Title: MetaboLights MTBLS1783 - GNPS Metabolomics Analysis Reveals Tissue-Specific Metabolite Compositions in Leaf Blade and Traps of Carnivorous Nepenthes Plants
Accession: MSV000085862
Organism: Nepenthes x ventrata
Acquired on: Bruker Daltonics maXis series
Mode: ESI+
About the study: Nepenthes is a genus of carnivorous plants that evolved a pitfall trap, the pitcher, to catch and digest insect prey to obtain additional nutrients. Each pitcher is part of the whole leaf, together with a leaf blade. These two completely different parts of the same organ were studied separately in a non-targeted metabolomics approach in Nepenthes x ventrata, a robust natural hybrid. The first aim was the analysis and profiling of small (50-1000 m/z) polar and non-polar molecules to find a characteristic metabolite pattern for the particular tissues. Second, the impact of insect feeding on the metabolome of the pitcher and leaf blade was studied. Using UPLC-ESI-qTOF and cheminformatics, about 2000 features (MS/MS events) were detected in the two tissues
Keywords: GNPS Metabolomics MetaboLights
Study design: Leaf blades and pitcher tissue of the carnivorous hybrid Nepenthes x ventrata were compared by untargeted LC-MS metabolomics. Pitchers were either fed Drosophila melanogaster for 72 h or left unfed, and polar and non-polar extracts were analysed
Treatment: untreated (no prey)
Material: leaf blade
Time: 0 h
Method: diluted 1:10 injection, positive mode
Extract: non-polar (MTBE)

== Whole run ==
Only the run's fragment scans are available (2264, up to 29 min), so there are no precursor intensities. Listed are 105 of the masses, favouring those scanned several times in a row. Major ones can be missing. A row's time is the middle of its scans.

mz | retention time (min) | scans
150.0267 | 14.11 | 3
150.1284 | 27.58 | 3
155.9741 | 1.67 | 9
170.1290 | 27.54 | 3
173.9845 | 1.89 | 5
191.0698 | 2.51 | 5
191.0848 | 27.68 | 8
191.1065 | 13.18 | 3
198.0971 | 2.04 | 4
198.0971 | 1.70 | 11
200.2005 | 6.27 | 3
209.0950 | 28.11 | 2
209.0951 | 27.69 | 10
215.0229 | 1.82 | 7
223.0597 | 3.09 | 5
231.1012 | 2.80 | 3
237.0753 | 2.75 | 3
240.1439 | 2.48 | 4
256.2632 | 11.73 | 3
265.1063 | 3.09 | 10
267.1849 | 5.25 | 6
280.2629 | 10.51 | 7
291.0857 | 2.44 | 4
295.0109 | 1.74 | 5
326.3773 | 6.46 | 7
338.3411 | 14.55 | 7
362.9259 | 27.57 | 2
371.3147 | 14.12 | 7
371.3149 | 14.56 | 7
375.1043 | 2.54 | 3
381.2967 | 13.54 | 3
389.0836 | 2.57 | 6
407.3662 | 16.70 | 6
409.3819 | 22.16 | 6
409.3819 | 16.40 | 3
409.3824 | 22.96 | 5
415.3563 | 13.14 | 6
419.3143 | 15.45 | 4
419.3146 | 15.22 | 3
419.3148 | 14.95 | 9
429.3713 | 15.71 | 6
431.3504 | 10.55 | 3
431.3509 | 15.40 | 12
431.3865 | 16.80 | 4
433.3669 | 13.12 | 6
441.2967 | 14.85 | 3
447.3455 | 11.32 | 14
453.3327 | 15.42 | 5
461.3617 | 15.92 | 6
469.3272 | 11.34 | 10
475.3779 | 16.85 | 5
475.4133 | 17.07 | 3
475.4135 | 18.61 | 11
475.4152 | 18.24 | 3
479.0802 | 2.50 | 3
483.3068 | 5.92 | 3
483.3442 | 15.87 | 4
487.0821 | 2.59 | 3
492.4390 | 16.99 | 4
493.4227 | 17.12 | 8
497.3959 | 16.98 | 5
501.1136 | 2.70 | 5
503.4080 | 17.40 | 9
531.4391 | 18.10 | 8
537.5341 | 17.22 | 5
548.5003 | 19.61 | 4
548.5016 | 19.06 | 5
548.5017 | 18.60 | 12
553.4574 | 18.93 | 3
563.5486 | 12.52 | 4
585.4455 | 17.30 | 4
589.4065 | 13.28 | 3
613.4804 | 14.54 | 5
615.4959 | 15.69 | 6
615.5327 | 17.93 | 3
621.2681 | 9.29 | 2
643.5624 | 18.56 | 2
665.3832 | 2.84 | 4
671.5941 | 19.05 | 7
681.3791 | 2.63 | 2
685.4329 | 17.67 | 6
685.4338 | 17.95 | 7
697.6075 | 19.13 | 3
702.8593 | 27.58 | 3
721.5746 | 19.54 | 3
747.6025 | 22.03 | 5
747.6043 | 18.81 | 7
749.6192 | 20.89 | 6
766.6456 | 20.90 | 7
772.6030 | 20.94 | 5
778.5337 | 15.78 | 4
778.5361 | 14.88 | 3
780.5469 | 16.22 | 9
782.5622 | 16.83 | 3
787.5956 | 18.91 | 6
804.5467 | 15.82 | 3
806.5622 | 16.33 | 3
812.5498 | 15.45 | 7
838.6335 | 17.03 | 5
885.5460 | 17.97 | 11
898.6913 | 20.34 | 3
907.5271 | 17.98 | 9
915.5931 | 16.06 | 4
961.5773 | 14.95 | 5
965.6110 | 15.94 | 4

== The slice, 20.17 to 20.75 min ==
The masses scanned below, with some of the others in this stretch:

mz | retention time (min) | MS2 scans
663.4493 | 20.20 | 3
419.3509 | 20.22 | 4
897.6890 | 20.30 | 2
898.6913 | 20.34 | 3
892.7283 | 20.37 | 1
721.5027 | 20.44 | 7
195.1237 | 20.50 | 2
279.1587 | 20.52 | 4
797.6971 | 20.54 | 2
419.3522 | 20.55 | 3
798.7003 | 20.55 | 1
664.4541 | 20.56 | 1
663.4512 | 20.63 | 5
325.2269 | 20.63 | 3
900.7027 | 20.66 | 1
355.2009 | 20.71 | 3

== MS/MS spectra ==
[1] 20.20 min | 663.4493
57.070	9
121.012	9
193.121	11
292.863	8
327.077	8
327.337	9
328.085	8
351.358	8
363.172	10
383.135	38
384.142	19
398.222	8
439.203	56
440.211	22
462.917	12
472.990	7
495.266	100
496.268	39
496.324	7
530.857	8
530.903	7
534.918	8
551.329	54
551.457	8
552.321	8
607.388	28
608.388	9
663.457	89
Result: [M+H]+ of C42H63O4P. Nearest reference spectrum Tris(2,4-di-tert-butylphenyl)phosphate, CC(C)(C)c1ccc(OP(=O)(Oc2ccc(C(C)(C)C)cc2C(C)(C)C)Oc2ccc(C(C)(C)C)cc2C(C)(C)C)c(C(C)(C)C)c1; the fit is partial, so an isomer is as likely. (Organic phosphoric acids and derivatives).
Fragment ions: 663.457 precursor; 607.388 C38H56O4P+; 551.329 C34H48O4P+; 495.266 C30H40O4P+; 440.211 C26H33O4P+•; 439.203 C26H32O4P+; 327.077 C18H16O4P+

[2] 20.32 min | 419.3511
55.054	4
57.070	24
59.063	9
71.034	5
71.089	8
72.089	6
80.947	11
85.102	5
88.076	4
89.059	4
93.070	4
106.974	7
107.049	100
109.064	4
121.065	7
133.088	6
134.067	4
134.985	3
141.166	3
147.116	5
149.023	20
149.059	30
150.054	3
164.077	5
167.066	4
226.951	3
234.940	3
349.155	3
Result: C27H47O3+; most likely C27H46O3 as [M+H]+. No structure assigned.
Fragment ions: 149.059 C9H9O2+; 147.116 C11H15+; 121.065 C8H9O+; 107.049 C7H7O+; 85.102 C6H13+; 57.070 C4H9+; 55.054 C4H7+
Candidates for C27H46O3 [M+H]+, with the chance of each: octadecyl 3-(4-hydroxyphenyl)propanoate, CCCCCCCCCCCCCCCCCCOC(=O)CCc1ccc(O)cc1, p=34%; 3-(4-octadecoxyphenyl)propanoic acid, CCCCCCCCCCCCCCCCCCOc1ccc(CCC(=O)O)cc1, p=4%; other, p=62%

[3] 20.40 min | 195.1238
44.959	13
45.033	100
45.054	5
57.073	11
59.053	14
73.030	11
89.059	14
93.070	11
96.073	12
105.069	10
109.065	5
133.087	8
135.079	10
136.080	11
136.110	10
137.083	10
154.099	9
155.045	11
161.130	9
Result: By mass alone: 89.059 C4H9O2+, 45.033 C2H5O+. Formula: undetermined. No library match.

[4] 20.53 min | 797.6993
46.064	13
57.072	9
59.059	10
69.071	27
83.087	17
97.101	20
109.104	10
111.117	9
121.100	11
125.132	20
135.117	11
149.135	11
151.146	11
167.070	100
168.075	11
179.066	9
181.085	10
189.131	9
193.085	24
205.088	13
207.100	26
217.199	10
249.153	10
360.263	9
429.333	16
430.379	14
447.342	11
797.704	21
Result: By mass alone: 135.117 C10H15+, 125.132 C9H17+, 111.117 C8H15+, 97.101 C7H13+, 46.064 C2H8N+. Formula: undetermined. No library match.

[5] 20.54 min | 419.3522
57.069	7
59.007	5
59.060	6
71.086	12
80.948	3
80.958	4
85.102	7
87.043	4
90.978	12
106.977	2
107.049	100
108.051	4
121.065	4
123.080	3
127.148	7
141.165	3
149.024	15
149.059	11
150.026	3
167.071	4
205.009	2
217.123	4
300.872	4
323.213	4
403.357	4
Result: C27H47O3+; most likely C27H46O3 as [M+H]+. No structure assigned. Class: Fatty Acyls.
Fragment ions: 149.059 C9H9O2+; 127.148 C9H19+; 121.065 C8H9O+; 107.049 C7H7O+; 85.102 C6H13+; 71.086 C5H11+; 57.069 C4H9+
Candidates for C27H46O3 [M+H]+, with the chance of each: octadecyl 3-(4-hydroxyphenyl)propanoate, CCCCCCCCCCCCCCCCCCOC(=O)CCc1ccc(O)cc1, p=29%; other, p=71%

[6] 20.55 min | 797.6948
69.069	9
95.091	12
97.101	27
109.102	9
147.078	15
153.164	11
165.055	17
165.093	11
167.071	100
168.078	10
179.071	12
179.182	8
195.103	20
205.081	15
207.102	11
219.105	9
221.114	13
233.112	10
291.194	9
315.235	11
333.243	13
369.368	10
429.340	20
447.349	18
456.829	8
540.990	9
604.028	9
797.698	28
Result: By mass alone: 167.071 C9H11O3+, 153.164 C11H21+, 109.102 C8H13+, 97.101 C7H13+. Formula: undetermined. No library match.

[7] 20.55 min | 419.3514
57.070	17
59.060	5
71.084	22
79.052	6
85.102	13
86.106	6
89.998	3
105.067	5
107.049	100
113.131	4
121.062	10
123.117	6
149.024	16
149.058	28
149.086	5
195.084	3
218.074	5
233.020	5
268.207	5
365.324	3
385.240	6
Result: C27H47O3+; most likely C27H46O3 as [M+H]+. No structure assigned. This scan alone may not settle the call.
Fragment ions: 123.117 C9H15+; 107.049 C7H7O+; 85.102 C6H13+; 57.070 C4H9+
Candidates for C27H46O3 [M+H]+, with the chance of each: octadecyl 3-(4-hydroxyphenyl)propanoate, CCCCCCCCCCCCCCCCCCOC(=O)CCc1ccc(O)cc1, p=30%; 3-(4-octadecoxyphenyl)propanoic acid, CCCCCCCCCCCCCCCCCCOc1ccc(CCC(=O)O)cc1, p=3%; other, p=67%

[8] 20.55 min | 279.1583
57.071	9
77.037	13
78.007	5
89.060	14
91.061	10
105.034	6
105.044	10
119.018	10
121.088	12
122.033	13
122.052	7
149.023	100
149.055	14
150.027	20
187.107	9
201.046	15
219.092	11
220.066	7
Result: C16H23O4+; most likely C16H22O4 as [M+H]+. No structure assigned.

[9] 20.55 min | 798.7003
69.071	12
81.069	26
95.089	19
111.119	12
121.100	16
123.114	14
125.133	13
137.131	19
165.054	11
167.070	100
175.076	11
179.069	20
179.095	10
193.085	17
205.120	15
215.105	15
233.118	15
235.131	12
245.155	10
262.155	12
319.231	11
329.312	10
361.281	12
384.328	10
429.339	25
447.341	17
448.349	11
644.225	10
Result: By mass alone: 125.133 C9H17+, 121.100 C9H13+, 81.069 C6H9+, 69.071 C5H9+. Formula: undetermined. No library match.

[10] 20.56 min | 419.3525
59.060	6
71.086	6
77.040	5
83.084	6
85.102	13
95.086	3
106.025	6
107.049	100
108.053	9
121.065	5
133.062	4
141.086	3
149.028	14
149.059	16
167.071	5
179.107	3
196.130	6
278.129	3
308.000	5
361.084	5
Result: C27H47O3+; most likely C27H46O3 as [M+H]+. No structure assigned. This scan alone may not settle the call.
Fragment ions: 167.071 C9H11O3+; 149.059 C9H9O2+; 121.065 C8H9O+; 107.049 C7H7O+; 71.086 C5H11+
Candidates for C27H46O3 [M+H]+, with the chance of each: octadecyl 3-(4-hydroxyphenyl)propanoate, CCCCCCCCCCCCCCCCCCOC(=O)CCc1ccc(O)cc1, p=30%; 3-(4-octadecoxyphenyl)propanoic acid, CCCCCCCCCCCCCCCCCCOc1ccc(CCC(=O)O)cc1, p=3%; other, p=67%

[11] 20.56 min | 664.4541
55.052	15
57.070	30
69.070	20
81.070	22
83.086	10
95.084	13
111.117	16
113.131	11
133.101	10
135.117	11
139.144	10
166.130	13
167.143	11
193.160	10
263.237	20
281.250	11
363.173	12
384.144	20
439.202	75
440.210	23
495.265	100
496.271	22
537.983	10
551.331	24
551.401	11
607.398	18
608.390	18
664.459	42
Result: The ion is C42H64O4P+. The selected precursor is its M+1 isotope peak.

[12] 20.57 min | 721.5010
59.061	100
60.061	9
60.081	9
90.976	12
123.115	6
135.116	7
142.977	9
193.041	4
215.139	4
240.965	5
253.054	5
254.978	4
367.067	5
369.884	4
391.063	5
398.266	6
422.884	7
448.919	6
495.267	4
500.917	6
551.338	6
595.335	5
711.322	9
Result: By mass alone: 135.116 C10H15+, 60.081 C3H10N+, 59.061 C2H7N2+. Formula: undetermined. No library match.

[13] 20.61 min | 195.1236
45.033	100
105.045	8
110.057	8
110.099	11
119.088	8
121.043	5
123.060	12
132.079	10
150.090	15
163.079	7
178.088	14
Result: By mass alone: 45.033 C2H5O+. Formula candidates: C9H15N4O+, score 0.09. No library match.

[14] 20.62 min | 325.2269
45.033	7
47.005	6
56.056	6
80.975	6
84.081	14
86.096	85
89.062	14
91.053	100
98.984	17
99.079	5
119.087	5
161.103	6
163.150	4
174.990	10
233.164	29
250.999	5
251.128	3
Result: Likely Denatonium, CC[N+](CC)(CC(=O)Nc1c(C)cccc1C)Cc1ccccc1 (C21H29N2O, [M]+). Class: Carboxylic acids and derivatives. This scan alone may not settle the call.
Fragment ions: 233.164 C14H21N2O+; 91.053 C7H7+ benzyl/tropylium; 86.096 C5H12N+; 84.081 C5H10N+; 45.033 C2H5O+
Candidates for C21H29N2O [M]+, with the chance of each: Denatonium, CC[N+](CC)(CC(=O)Nc1c(C)cccc1C)Cc1ccccc1, p=84%; other, p=16%

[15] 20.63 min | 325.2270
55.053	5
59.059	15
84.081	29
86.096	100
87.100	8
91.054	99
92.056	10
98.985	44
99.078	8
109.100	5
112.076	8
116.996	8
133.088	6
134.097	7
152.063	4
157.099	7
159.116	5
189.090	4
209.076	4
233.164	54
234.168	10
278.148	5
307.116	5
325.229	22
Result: Likely Denatonium, CC[N+](CC)(CC(=O)Nc1c(C)cccc1C)Cc1ccccc1 (C21H29N2O, [M]+). Class: Carboxylic acids and derivatives.
Fragment ions: 325.229 precursor; 233.164 C14H21N2O+; 134.097 C9H12N+; 112.076 C6H10NO+; 109.100 C8H13+; 91.054 C7H7+ benzyl/tropylium; 86.096 C5H12N+; 84.081 C5H10N+; 55.053 C4H7+
Candidates for C21H29N2O [M]+, with the chance of each: Denatonium, CC[N+](CC)(CC(=O)Nc1c(C)cccc1C)Cc1ccccc1, p=88%; other, p=12%

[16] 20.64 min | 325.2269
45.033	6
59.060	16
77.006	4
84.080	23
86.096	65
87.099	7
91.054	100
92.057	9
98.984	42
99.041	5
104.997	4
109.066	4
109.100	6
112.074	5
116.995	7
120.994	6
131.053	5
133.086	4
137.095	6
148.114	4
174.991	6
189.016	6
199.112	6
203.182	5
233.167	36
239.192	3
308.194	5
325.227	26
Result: Likely Denatonium, CC[N+](CC)(CC(=O)Nc1c(C)cccc1C)Cc1ccccc1 (C21H29N2O, [M]+). Class: Carboxylic acids and derivatives.
Fragment ions: 325.227 precursor; 199.112 C14H15O+; 109.066 C7H9O+; 91.054 C7H7+ benzyl/tropylium; 86.096 C5H12N+; 84.080 C5H10N+; 59.060 C2H7N2+; 45.033 C2H5O+
Candidates for C21H29N2O [M]+, with the chance of each: Denatonium, CC[N+](CC)(CC(=O)Nc1c(C)cccc1C)Cc1ccccc1, p=87%; other, p=13%

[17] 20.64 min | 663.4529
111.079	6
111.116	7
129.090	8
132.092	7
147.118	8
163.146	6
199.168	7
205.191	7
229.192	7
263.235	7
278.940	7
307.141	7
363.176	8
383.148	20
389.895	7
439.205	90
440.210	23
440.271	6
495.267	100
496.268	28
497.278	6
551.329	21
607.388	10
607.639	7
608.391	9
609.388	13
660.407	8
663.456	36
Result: The ion is C42H64O4P+. This scan alone may not settle the call.

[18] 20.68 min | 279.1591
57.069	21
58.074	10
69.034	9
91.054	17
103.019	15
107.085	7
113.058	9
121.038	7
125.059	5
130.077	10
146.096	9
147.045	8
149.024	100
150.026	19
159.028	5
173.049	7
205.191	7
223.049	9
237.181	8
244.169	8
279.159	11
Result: C16H23O4+; most likely C16H22O4 as [M+H]+. No structure assigned. Class: Benzene and substituted derivatives.
Fragment ions: 279.159 precursor; 149.024 C8H5O3+; 147.045 C9H7O2+; 130.077 C10H10+•; 125.059 C7H9O2+; 107.085 C8H11+; 91.054 C7H7+; 69.034 C4H5O+; 57.069 C4H9+
Candidates for C16H22O4 [M+H]+, with the chance of each: Dibutyl phthalate, CCCCOC(=O)c1ccccc1C(=O)OCCCC, p=23%; Octyl hydrogen phthalate, CCCCCCCCOC(=O)c1ccccc1C(=O)O, p=5%; Diisobutyl phthalate, CC(C)COC(=O)c1ccccc1C(=O)OCC(C)C, p=4%; other, p=68%

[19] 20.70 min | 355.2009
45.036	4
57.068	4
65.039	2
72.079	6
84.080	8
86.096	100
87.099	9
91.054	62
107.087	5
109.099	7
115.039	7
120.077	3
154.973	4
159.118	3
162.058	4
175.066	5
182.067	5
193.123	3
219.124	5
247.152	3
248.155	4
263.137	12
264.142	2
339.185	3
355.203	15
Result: Tentative composition C21H27N2O3+. This scan alone may not settle the call.
Fragment ions: 355.203 precursor; 115.039 C5H7O3+; 91.054 C7H7+; 86.096 C5H12N+; 84.080 C5H10N+

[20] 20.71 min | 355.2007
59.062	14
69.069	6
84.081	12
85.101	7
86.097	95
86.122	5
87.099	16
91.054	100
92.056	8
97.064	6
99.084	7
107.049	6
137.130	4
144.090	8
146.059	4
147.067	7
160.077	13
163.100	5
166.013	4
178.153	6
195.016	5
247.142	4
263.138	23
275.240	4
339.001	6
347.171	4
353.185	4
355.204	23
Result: Formula candidates: C21H27N2O3+, score 0.65. If right, neutral C21H26N2O3, [M+H]+. Assuming C21H27N2O3+: peaks explained: 263.138 C14H19N2O3+, 107.049 C7H7O+, 97.064 C6H9O+, 91.054 C7H7+, 86.097 C5H12N+, 85.101 C6H13+, 84.081 C5H10N+, 69.069 C5H9+. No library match.

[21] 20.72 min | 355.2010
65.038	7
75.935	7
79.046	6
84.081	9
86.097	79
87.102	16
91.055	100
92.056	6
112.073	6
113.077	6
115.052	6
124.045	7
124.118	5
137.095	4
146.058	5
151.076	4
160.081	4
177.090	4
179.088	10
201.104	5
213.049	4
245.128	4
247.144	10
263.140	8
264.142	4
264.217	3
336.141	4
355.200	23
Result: Formula candidates: C21H27N2O3+, score 0.50. If right, neutral C21H26N2O3, [M+H]+. Assuming C21H27N2O3+: peaks explained: 263.140 C14H19N2O3+, 247.144 C14H19N2O2+, 151.076 C9H11O2+, 137.095 C9H13O+, 91.055 C7H7+, 86.097 C5H12N+, 84.081 C5H10N+, 65.038 C5H5+. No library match.

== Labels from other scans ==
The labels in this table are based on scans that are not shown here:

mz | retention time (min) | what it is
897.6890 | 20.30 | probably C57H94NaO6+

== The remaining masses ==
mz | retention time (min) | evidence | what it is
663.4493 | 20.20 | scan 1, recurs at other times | tentatively Tris(2,4-di-tert-butylphenyl)phosphate or an isomer, C42H63O4P [M+H]+, usually a lab contaminant (perhaps background, or a peak's tail)
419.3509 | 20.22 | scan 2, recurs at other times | probably C27H46O3 [M+H]+ (perhaps background, or a peak's tail)
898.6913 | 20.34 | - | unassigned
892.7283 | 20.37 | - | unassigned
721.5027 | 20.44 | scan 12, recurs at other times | unassigned (perhaps background, or a peak's tail)
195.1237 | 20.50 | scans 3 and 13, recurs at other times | unassigned (perhaps background, or a peak's tail)
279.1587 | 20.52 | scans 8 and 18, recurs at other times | probably C16H22O4 [M+H]+ (perhaps background, or a peak's tail)
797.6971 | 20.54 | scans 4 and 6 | unassigned
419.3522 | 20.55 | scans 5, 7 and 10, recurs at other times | probably C27H46O3 [M+H]+ (perhaps background, or a peak's tail)
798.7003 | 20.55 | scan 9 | unassigned
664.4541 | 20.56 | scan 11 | perhaps an isotope peak of C42H64O4P+
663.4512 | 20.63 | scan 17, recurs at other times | probably C42H64O4P+ (perhaps background, or a peak's tail)
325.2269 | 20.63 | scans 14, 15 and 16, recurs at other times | likely Denatonium, C21H29N2O [M]+, usually a lab contaminant (perhaps background, or a peak's tail)
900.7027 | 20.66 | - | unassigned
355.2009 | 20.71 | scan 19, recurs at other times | tentatively C21H27N2O3+ (perhaps background, or a peak's tail)